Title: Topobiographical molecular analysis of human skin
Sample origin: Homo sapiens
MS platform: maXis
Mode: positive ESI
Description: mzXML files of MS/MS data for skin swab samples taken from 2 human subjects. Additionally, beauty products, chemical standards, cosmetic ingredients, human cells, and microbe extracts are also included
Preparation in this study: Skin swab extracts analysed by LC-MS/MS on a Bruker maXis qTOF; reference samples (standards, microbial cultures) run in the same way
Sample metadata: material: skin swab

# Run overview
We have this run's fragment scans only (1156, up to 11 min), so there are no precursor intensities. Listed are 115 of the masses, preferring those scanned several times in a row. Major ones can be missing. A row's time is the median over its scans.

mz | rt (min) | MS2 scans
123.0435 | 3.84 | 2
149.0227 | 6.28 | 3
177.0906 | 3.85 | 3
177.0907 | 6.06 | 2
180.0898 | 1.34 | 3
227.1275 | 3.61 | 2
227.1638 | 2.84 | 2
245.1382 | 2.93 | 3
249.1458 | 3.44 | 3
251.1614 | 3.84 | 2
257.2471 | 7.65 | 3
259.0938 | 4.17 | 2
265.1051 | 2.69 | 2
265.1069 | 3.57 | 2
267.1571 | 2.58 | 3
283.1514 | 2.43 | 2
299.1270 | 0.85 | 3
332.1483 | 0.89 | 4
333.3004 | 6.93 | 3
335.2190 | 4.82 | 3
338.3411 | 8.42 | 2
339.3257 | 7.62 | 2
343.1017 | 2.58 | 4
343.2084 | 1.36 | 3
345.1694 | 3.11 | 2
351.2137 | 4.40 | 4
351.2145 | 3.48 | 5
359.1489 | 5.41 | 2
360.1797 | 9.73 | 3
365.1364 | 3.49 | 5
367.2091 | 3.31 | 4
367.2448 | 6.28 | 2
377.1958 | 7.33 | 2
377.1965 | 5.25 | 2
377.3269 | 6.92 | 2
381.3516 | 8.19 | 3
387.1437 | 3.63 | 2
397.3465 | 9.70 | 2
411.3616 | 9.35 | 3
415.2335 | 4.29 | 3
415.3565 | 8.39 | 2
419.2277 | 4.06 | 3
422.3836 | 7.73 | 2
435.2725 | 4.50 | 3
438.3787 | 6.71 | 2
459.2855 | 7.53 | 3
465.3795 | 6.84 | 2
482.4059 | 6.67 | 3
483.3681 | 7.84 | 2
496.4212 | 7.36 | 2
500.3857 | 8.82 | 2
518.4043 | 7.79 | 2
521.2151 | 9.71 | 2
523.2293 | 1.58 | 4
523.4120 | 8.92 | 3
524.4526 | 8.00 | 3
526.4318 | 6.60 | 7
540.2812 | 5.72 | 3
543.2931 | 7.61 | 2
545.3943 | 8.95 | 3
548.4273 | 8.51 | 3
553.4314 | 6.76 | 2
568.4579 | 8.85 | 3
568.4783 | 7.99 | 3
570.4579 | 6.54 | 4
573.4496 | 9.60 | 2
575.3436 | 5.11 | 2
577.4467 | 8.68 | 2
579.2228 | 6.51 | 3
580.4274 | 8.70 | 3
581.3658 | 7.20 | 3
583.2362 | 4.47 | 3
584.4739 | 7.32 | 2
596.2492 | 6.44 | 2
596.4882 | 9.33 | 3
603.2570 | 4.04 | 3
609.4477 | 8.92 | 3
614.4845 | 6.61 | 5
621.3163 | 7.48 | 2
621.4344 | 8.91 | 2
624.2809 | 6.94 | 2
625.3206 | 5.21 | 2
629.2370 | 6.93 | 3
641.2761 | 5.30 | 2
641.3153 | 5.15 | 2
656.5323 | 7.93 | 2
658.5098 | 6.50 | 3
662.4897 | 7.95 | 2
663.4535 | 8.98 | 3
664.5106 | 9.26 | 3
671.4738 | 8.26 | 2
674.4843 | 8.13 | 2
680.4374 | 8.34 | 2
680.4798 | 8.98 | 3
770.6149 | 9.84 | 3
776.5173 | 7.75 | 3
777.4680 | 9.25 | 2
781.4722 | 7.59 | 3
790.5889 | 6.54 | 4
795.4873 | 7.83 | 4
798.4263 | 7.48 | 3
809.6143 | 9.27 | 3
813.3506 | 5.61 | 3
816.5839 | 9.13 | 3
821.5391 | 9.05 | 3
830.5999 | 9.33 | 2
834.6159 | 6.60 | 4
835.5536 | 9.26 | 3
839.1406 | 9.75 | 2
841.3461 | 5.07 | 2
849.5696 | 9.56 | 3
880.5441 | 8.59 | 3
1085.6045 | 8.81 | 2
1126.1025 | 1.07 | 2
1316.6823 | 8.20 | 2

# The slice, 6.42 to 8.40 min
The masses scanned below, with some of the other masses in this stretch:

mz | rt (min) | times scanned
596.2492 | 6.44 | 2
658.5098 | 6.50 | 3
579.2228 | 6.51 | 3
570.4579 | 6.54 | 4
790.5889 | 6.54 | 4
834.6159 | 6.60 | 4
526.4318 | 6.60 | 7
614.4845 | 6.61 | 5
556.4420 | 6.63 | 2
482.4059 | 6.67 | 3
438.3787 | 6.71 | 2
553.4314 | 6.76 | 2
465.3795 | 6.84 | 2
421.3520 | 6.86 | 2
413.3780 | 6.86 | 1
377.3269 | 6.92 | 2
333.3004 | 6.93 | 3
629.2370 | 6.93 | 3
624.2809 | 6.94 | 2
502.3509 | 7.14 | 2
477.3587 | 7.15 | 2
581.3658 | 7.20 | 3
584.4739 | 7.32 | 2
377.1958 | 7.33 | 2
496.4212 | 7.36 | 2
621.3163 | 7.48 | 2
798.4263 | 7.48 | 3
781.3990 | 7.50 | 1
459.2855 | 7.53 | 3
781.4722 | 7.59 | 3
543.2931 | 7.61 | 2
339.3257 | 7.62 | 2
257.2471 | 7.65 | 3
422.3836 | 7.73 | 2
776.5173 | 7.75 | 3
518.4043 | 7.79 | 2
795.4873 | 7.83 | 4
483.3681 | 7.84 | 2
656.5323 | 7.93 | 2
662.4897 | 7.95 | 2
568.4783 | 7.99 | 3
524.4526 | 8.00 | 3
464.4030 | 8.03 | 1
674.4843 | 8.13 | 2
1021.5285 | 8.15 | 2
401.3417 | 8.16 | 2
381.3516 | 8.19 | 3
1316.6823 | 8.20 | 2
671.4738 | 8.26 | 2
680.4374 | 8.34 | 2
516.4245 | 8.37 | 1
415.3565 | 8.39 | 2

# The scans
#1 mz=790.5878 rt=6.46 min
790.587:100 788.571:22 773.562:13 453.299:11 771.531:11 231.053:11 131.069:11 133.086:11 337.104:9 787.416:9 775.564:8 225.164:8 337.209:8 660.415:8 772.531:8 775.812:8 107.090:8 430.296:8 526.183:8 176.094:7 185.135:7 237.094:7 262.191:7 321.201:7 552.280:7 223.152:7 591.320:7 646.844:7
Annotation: Tentative composition C39H84NO14+. A better scan would help confirm this.

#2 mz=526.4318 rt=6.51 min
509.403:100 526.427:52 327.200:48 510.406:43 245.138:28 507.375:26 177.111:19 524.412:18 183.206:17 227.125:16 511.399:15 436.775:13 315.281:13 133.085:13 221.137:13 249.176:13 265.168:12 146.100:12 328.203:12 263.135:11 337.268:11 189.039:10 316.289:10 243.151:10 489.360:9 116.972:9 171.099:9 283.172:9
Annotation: Ion C27H60NO8+, likely [M+NH4]+ of C27H56O8; structure open. Class: Organooxygen compounds. A better scan would help confirm this.
Peak formulas, by exact mass:
  526.427 C27H60NO8+ precursor
  509.403 C27H57O8+ (NH3 lost)
  327.200 C14H31O8+
  283.172 C12H27O7+
  245.138 C12H21O5+
  227.125 C12H19O4+
  171.099 C9H15O3+
Candidates for C27H56O8 [M+NH4]+, with the chance of each:
  CCCCCCCCCCCCCOCCOCCOCCOCCOCCOCCOCCO (18%)
  CC(C)CCCCCCCCCCOCCOCCOCCOCCOCCOCCOCCO (13%)
  none of these (69%)

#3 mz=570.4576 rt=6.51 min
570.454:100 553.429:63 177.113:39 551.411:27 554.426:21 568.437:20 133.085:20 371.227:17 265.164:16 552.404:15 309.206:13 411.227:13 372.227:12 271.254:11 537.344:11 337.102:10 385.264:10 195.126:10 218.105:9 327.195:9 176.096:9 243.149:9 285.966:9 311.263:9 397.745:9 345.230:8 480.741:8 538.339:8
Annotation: Tentative composition C29H64NO9+. A better scan would help confirm this.

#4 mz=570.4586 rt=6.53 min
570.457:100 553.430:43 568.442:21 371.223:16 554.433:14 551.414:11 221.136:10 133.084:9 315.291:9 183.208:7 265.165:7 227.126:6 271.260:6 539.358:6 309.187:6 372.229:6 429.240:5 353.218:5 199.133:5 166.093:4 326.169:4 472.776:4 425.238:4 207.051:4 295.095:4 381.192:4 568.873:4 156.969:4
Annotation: Ion C29H64NO9+, likely [M+NH4]+ of C29H60O9; structure open. A better scan would help confirm this.
Peak formulas, by exact mass:
  570.457 C29H64NO9+ precursor
  553.430 C29H61O9+ (NH3 lost)
  371.223 C16H35O9+
  309.187 C14H29O7+
  271.260 C17H35O2+
  227.126 C12H19O4+
  221.136 C10H21O5+
  207.051 C7H11O7+
  199.133 C11H19O3+
  183.208 C13H27+
  133.084 C6H13O3+
Candidates for C29H60O9 [M+NH4]+, with the chance of each:
  CCCCCCCCCCCCCOCCOCCOCCOCCOCCOCCOCCOCCO (24%)
  CC(C)CCCCCCCCCCOCCOCCOCCOCCOCCOCCOCCOCCO (5%)
  none of these (71%)

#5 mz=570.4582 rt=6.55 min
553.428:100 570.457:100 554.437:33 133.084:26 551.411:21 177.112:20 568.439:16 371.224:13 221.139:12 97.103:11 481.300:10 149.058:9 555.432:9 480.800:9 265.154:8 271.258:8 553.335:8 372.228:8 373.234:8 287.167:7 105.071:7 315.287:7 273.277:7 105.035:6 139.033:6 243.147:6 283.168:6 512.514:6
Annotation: Ion C29H64NO9+, likely [M+NH4]+ of C29H60O9; structure open. Class: Organooxygen compounds. A better scan would help confirm this.
Peak formulas, by exact mass:
  570.457 C29H64NO9+ precursor
  553.428 C29H61O9+ (NH3 lost)
  371.224 C16H35O9+
  273.277 C17H37O2+
  271.258 C17H35O2+
  221.139 C10H21O5+
  177.112 C8H17O4+
  149.058 C9H9O2+
  133.084 C6H13O3+
  105.071 C8H9+
  105.035 C7H5O+
Candidates for C29H60O9 [M+NH4]+, with the chance of each:
  CCCCCCCCCCCCCOCCOCCOCCOCCOCCOCCOCCOCCO (27%)
  CC(C)CCCCCCCCCCOCCOCCOCCOCCOCCOCCOCCOCCO (6%)
  none of these (67%)

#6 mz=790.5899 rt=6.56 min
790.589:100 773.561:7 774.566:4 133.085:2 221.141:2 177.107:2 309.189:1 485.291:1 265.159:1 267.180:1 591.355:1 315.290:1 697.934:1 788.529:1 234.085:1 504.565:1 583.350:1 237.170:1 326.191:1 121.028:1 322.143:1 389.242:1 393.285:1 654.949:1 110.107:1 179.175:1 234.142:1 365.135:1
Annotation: Tentative composition C39H84NO14+. A better scan would help confirm this.
Peak formulas, by exact mass:
  790.589 C39H84NO14+ precursor
  773.561 C39H81O14+ (NH3 lost)
  591.355 C26H55O14+
  393.285 C20H41O7+
  389.242 C27H33O2+
  309.189 C14H29O7+
  267.180 C12H27O6+
  265.159 C19H21O+
  237.170 C11H25O5+
  133.085 C6H13O3+
  121.028 C7H5O2+

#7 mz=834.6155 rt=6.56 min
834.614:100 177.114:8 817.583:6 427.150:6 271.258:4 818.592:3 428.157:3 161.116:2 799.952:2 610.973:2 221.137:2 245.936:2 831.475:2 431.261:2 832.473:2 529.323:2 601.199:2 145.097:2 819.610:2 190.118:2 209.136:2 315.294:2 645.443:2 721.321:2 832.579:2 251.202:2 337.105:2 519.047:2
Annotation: Tentative composition C41H88NO15+. A better scan would help confirm this.

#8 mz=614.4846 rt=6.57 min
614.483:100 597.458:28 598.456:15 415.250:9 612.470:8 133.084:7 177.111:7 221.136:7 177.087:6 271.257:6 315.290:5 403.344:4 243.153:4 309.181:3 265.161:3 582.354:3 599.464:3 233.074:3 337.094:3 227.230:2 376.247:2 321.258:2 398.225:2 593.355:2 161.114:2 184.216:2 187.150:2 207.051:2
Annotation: The ion is C31H68NO10+. Class: Organooxygen compounds. A better scan would help confirm this.
Peak formulas, by exact mass:
  614.483 C31H68NO10+ precursor
  598.456 C30H64NO10+ (CH4 lost)
  597.458 C31H65O10+ (NH3 lost)
  415.250 C18H39O10+
  315.290 C19H39O3+
  265.161 C12H25O6+
  221.136 C10H21O5+
  207.051 C7H11O7+
  177.111 C8H17O4+
  133.084 C6H13O3+

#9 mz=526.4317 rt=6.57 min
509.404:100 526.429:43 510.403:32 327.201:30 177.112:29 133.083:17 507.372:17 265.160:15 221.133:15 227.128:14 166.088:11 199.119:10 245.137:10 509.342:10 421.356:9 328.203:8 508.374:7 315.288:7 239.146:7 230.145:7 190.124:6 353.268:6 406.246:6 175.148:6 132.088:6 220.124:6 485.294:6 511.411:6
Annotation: Tentative composition C27H60NO8+. Class: Organooxygen compounds. A better scan would help confirm this.
Peak formulas, by exact mass:
  526.429 C27H60NO8+ precursor
  510.403 C26H56NO8+ (CH4 lost)
  509.404 C27H57O8+ (NH3 lost)
  327.201 C14H31O8+
  245.137 C12H21O5+
  239.146 C10H23O6+
  227.128 C12H19O4+
  190.124 C12H16NO+
  175.148 C13H19+

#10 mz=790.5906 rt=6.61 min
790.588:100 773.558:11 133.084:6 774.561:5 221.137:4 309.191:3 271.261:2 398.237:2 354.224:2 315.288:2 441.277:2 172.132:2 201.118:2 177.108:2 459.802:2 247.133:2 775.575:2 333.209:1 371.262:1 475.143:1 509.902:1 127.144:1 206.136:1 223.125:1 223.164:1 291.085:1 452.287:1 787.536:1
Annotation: Tentative composition C39H84NO14+. A better scan would help confirm this.
Peak formulas, by exact mass:
  790.588 C39H84NO14+ precursor
  773.558 C39H81O14+ (NH3 lost)
  398.237 C17H36NO9+
  315.288 C19H39O3+
  291.085 C15H15O6+
  271.261 C17H35O2+
  247.133 C15H19O3+
  221.137 C10H21O5+
  206.136 C9H20NO4+
  172.132 C9H18NO2+
  133.084 C6H13O3+

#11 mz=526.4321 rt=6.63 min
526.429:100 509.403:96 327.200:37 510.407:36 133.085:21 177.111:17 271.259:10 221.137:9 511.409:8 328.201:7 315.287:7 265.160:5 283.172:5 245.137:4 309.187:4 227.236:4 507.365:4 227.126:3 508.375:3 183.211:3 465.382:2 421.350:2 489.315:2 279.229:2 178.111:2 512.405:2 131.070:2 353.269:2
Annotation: Ion C27H60NO8+, likely [M+NH4]+ of C27H56O8; structure open. Class: Organooxygen compounds.
Peak formulas, by exact mass:
  526.429 C27H60NO8+ precursor
  509.403 C27H57O8+ (NH3 lost)
  327.200 C14H31O8+
  283.172 C12H27O7+
  271.259 C17H35O2+
  265.160 C12H25O6+
  245.137 C12H21O5+
Candidates for C27H56O8 [M+NH4]+, with the chance of each:
  CCCCCCCCCCCCCOCCOCCOCCOCCOCCOCCOCCO (23%)
  CC(C)CCCCCCCCCCOCCOCCOCCOCCOCCOCCOCCO (16%)
  none of these (61%)

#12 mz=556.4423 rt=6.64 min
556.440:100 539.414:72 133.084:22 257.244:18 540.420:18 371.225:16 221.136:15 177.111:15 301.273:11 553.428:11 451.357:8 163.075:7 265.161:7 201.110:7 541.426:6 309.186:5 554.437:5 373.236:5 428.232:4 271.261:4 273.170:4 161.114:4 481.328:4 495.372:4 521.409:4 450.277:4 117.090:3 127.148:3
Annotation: [M+NH4]+ of C28H58O9; a weak lead is Octaethylene glycol monododecyl ether, CCCCCCCCCCCCOCCOCCOCCOCCOCCOCCOCCOCCO or something close to it. Class: Organooxygen compounds.
Peak formulas, by exact mass:
  539.414 C28H59O9+ (NH3 lost)
  451.357 C24H51O7+
  371.225 C16H35O9+
  301.273 C18H37O3+
  273.170 C14H25O5+
  271.261 C17H35O2+
  265.161 C12H25O6+
  257.244 C16H33O2+
  221.136 C10H21O5+
  201.110 C10H17O4+
  177.111 C8H17O4+
  163.075 C10H11O2+
  133.084 C6H13O3+
  127.148 C9H19+
  117.090 C6H13O2+

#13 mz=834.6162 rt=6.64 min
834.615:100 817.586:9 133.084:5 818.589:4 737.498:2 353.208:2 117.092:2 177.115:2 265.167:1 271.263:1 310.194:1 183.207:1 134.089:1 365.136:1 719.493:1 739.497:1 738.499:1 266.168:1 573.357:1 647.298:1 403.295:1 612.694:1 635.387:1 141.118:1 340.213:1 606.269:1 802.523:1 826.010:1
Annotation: Ion C41H88NO15+, likely [M+NH4]+ of C41H84O15; structure open. Class: Organooxygen compounds. A better scan would help confirm this.
Peak formulas, by exact mass:
  834.615 C41H88NO15+ precursor
  817.586 C41H85O15+ (NH3 lost)
  635.387 C28H59O15+
  403.295 C29H39O+
  353.208 C23H29O3+
  340.213 C18H30NO5+
  271.263 C17H35O2+
  133.084 C6H13O3+
  117.092 C6H13O2+
Candidates for C41H84O15 [M+NH4]+, with the chance of each:
  CCCCCCCCCCCCCOCCOCCOCCOCCOCCOCCOCCOCCOCCOCCOCCOCCOCCOCCO (13%)
  CC(C)CCCCCCCCCCOCCOCCOCCOCCOCCOCCOCCOCCOCCOCCOCCOCCOCCOCCO (4%)
  none of these (83%)

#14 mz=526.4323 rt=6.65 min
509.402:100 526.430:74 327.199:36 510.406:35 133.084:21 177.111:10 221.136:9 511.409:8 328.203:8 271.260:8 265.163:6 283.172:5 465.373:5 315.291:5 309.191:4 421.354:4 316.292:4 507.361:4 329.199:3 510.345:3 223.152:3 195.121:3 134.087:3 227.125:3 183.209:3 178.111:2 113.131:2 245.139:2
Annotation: Ion C27H60NO8+, likely [M+NH4]+ of C27H56O8; structure open. Class: Organooxygen compounds.
Peak formulas, by exact mass:
  526.430 C27H60NO8+ precursor
  509.402 C27H57O8+ (NH3 lost)
  465.373 C25H53O7+ (C2H7NO lost)
  327.199 C14H31O8+
  283.172 C12H27O7+
  271.260 C17H35O2+
  265.163 C12H25O6+
Candidates for C27H56O8 [M+NH4]+, with the chance of each:
  CCCCCCCCCCCCCOCCOCCOCCOCCOCCOCCOCCO (23%)
  CC(C)CCCCCCCCCCOCCOCCOCCOCCOCCOCCOCCO (16%)
  none of these (61%)

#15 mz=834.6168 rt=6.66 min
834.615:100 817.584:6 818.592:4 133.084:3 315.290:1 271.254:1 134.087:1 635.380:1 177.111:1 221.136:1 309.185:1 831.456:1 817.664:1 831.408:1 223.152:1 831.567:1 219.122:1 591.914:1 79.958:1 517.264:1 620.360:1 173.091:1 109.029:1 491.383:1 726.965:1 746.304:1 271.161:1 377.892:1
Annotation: Ion C41H88NO15+, likely [M+NH4]+ of C41H84O15; structure open. Class: Organooxygen compounds. A better scan would help confirm this.
Peak formulas, by exact mass:
  834.615 C41H88NO15+ precursor
  817.584 C41H85O15+ (NH3 lost)
  635.380 C28H59O15+
  315.290 C19H39O3+
  309.185 C21H25O2+
  223.152 C10H23O5+
  221.136 C10H21O5+
  219.122 C10H19O5+
  177.111 C8H17O4+
  133.084 C6H13O3+
  109.029 C6H5O2+
Candidates for C41H84O15 [M+NH4]+, with the chance of each:
  CCCCCCCCCCCCCOCCOCCOCCOCCOCCOCCOCCOCCOCCOCCOCCOCCOCCOCCO (13%)
  CC(C)CCCCCCCCCCOCCOCCOCCOCCOCCOCCOCCOCCOCCOCCOCCOCCOCCOCCO (4%)
  none of these (83%)

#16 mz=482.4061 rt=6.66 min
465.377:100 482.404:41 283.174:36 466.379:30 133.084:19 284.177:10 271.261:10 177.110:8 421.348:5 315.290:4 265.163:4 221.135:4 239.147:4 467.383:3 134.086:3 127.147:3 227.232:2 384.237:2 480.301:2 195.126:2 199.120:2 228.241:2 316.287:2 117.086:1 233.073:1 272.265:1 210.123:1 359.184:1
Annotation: Ion C25H56NO7+, likely [M+NH4]+ of C25H52O7; structure open. Class: Organooxygen compounds.
Peak formulas, by exact mass:
  482.404 C25H56NO7+ precursor
  465.377 C25H53O7+ (NH3 lost)
  421.348 C23H49O6+ (C2H7NO lost)
  283.174 C12H27O7+
Candidates for C25H52O7 [M+NH4]+, with the chance of each:
  CCCCCCCCCCCCCOCCOCCOCCOCCOCCOCCO (33%)
  CC(C)CCCCCCCCCCOCCOCCOCCOCCOCCOCCO (15%)
  none of these (52%)

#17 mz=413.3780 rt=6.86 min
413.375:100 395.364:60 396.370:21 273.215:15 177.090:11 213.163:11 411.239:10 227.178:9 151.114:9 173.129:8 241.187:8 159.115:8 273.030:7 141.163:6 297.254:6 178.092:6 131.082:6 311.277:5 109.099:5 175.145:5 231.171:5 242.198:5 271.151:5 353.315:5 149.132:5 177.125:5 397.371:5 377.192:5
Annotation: The ion is C29H49O+.
Peak formulas, by exact mass:
  413.375 C29H49O+ precursor
  395.364 C29H47+ (H2O lost)
  353.315 C26H41+ (C3H8O lost)
  297.254 C22H33+
  231.171 C16H23O+
  227.178 C17H23+
  213.163 C16H21+
  177.125 C12H17O+
  175.145 C13H19+
  159.115 C12H15+
  149.132 C11H17+
  141.163 C10H21+
  109.099 C8H13+
Candidates for C29H48O [M+H]+, with the chance of each:
  24-Methylenelophenol, C=C(CCC(C)C1CCC2C3=CCC4C(C)C(O)CCC4(C)C3CCC21C)C(C)C (23%)
  CC(C)CCCC(C)C1CCC2C3=CC=C4CCC(O)CCC4(C)C(CCC21C)C3 (5%)
  none of these (72%)

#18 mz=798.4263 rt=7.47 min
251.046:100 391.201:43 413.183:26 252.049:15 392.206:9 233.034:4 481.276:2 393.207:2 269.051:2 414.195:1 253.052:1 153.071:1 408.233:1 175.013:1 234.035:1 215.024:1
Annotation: [2M+NH4]+ of C22H31O4P; a weak lead is Isodecyl diphenyl phosphate, CC(C)CCCCCCCOP(=O)(Oc1ccccc1)Oc1ccccc1 or something close to it. This ion alone may not settle the call.

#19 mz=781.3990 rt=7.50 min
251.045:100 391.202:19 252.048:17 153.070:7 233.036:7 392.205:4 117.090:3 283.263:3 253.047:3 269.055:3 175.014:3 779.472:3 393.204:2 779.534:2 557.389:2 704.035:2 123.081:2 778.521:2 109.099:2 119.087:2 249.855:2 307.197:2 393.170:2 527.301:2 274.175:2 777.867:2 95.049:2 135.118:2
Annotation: Elutes with scan 18, and the two masses fit one molecule, C22H31O4P, as [2M+NH4]+ there and [2M+H]+ here. The ion is then C44H63O8P2+.
Peak formulas, by exact mass:
  153.070 C12H9+

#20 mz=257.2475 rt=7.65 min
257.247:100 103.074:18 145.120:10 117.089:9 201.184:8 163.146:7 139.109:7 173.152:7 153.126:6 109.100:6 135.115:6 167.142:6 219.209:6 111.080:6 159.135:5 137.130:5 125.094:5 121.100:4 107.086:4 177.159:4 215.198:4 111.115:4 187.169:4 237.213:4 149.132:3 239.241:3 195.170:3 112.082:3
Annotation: The ion is C16H33O2+. Class: Fatty Acyls.
Peak formulas, by exact mass:
  257.247 C16H33O2+ precursor
  215.198 C13H27O2+ (C3H6 lost)
  201.184 C12H25O2+ (C4H8 lost)
  187.169 C11H23O2+ (C5H10 lost)
  173.152 C10H21O2+ (C6H12 lost)
  159.135 C9H19O2+ (C7H14 lost)
  145.120 C8H17O2+
  137.130 C10H17+
  135.115 C10H15+
  125.094 C8H13O+
  121.100 C9H13+
  117.089 C6H13O2+
  111.115 C8H15+
  111.080 C7H11O+
  109.100 C8H13+
  107.086 C8H11+
  103.074 C5H11O2+
Candidates for C16H32O2 [M+H]+, with the chance of each:
  Methyl pentadecanoate, CCCCCCCCCCCCCCC(=O)OC (23%)
  none of these (77%)

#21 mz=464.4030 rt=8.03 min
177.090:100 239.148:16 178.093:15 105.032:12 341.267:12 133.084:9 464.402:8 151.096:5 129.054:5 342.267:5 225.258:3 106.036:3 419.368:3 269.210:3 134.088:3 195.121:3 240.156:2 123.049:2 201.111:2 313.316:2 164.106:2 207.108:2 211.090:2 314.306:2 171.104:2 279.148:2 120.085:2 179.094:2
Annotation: Tentative composition C26H55O6+. The selected precursor is its M+1 isotope peak.

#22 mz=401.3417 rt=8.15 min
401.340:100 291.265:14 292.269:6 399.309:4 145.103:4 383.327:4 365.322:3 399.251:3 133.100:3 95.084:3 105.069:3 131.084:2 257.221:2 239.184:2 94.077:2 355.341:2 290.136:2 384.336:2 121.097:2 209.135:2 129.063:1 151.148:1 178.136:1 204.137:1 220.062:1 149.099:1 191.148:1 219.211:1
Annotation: The ion is C27H45O2+.
Peak formulas, by exact mass:
  401.340 C27H45O2+ precursor
  383.327 C27H43O+ (H2O lost)
  365.322 C27H41+ (2 H2O lost)
  291.265 C20H35O+
  219.211 C16H27+
  151.148 C11H19+
  133.100 C10H13+
  131.084 C10H11+
  105.069 C8H9+
  95.084 C7H11+

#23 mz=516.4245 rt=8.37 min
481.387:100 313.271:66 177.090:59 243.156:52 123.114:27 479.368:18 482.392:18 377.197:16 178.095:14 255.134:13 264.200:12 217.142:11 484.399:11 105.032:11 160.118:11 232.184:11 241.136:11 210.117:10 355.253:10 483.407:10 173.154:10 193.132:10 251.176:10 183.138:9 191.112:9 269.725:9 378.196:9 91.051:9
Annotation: Tentative composition C29H58NO6+.
Peak formulas, by exact mass:
  484.399 C28H54NO5+ (CH4O lost)
  481.387 C29H53O5+ (H2O + NH3 lost)
  313.271 C19H37O3+
  251.176 C19H23+
  243.156 C13H23O4+
  217.142 C11H21O4+
  183.138 C11H19O2+
  177.090 C11H13O2+
  173.154 C10H21O2+
  105.032 C7H5O+

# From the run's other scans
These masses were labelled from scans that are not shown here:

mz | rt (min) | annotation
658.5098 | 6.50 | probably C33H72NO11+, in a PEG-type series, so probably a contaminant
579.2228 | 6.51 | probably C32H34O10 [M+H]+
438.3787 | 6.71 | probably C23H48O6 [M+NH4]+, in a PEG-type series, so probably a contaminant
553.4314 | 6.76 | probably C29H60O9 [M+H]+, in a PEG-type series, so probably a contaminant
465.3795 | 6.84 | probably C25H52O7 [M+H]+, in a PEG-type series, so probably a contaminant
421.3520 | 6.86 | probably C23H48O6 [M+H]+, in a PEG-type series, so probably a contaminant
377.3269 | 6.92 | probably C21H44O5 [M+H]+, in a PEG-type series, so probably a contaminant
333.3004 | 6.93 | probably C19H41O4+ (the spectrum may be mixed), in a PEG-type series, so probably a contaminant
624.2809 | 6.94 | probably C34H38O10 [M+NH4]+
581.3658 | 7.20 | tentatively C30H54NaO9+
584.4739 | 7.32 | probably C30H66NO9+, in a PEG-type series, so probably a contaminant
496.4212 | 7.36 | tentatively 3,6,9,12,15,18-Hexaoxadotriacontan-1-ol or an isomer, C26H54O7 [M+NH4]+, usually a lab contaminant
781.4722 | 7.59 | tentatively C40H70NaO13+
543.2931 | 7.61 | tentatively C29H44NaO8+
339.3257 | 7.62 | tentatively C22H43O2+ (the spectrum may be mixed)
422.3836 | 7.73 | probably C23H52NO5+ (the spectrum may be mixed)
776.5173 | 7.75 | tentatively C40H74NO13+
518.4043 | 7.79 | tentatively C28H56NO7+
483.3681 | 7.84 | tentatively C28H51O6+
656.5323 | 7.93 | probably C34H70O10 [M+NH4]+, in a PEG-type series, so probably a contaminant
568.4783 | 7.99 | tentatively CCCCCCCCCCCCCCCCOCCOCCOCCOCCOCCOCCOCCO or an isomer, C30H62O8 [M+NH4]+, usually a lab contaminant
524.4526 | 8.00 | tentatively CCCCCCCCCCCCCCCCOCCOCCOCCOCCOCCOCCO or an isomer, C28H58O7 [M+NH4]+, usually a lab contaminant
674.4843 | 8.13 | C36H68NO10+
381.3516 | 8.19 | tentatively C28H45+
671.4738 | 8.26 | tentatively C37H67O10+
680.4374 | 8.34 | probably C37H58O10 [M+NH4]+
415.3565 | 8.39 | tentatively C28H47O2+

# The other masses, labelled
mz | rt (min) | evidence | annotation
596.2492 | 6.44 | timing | probably [M+NH4]+ of the molecule that gives 579.2228 (C32H34O10)
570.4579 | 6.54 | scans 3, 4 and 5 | probably C29H60O9 [M+NH4]+, in a PEG-type series, so probably a contaminant
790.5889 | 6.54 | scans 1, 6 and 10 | tentatively C39H84NO14+, in a PEG-type series, so probably a contaminant
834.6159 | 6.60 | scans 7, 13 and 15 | probably C41H84O15 [M+NH4]+, in a PEG-type series, so probably a contaminant
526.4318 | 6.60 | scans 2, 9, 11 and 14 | probably C27H56O8 [M+NH4]+, in a PEG-type series, so probably a contaminant
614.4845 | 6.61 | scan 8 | probably C31H68NO10+, in a PEG-type series, so probably a contaminant
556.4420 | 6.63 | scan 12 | tentatively Octaethylene glycol monododecyl ether or an isomer, C28H58O9 [M+NH4]+, usually a lab contaminant
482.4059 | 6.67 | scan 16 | probably C25H52O7 [M+NH4]+, in a PEG-type series, so probably a contaminant
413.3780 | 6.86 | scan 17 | C29H49O+
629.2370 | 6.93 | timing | probably [M+Na]+ of the molecule that gives 624.2809 (C34H38O10)
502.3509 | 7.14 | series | likely an ethoxylated polymer, in a series with steps of C2H4O
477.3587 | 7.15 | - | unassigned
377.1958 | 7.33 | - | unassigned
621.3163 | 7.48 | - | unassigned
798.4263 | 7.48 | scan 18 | tentatively Isodecyl diphenyl phosphate or an isomer, C22H31O4P [2M+NH4]+, usually a lab contaminant
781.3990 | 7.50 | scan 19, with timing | probably [2M+H]+ of the molecule that gives 798.4263 (tentatively Isodecyl diphenyl phosphate or an isomer), usually a lab contaminant
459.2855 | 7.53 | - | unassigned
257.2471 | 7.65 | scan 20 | C16H33O2+
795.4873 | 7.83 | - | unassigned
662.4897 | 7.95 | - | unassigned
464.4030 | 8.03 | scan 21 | perhaps an isotope peak of C26H55O6+
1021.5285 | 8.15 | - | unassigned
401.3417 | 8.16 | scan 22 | C27H45O2+
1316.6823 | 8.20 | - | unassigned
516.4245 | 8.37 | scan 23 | tentatively C29H58NO6+

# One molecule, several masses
- At 6.51 min, 2 masses probably come from one molecule, C32H34O10: 579.2228 [M+H]+ and 596.2492 [M+NH4]+.
- At 6.94 min, 2 masses probably come from one molecule, C34H38O10: 624.2809 [M+NH4]+ and 629.2370 [M+Na]+.
- At 7.48 min, 2 masses probably come from one molecule, tentatively Isodecyl diphenyl phosphate or an isomer (C22H31O4P), usually a lab contaminant: 798.4263 [2M+NH4]+ and 781.3990 [2M+H]+.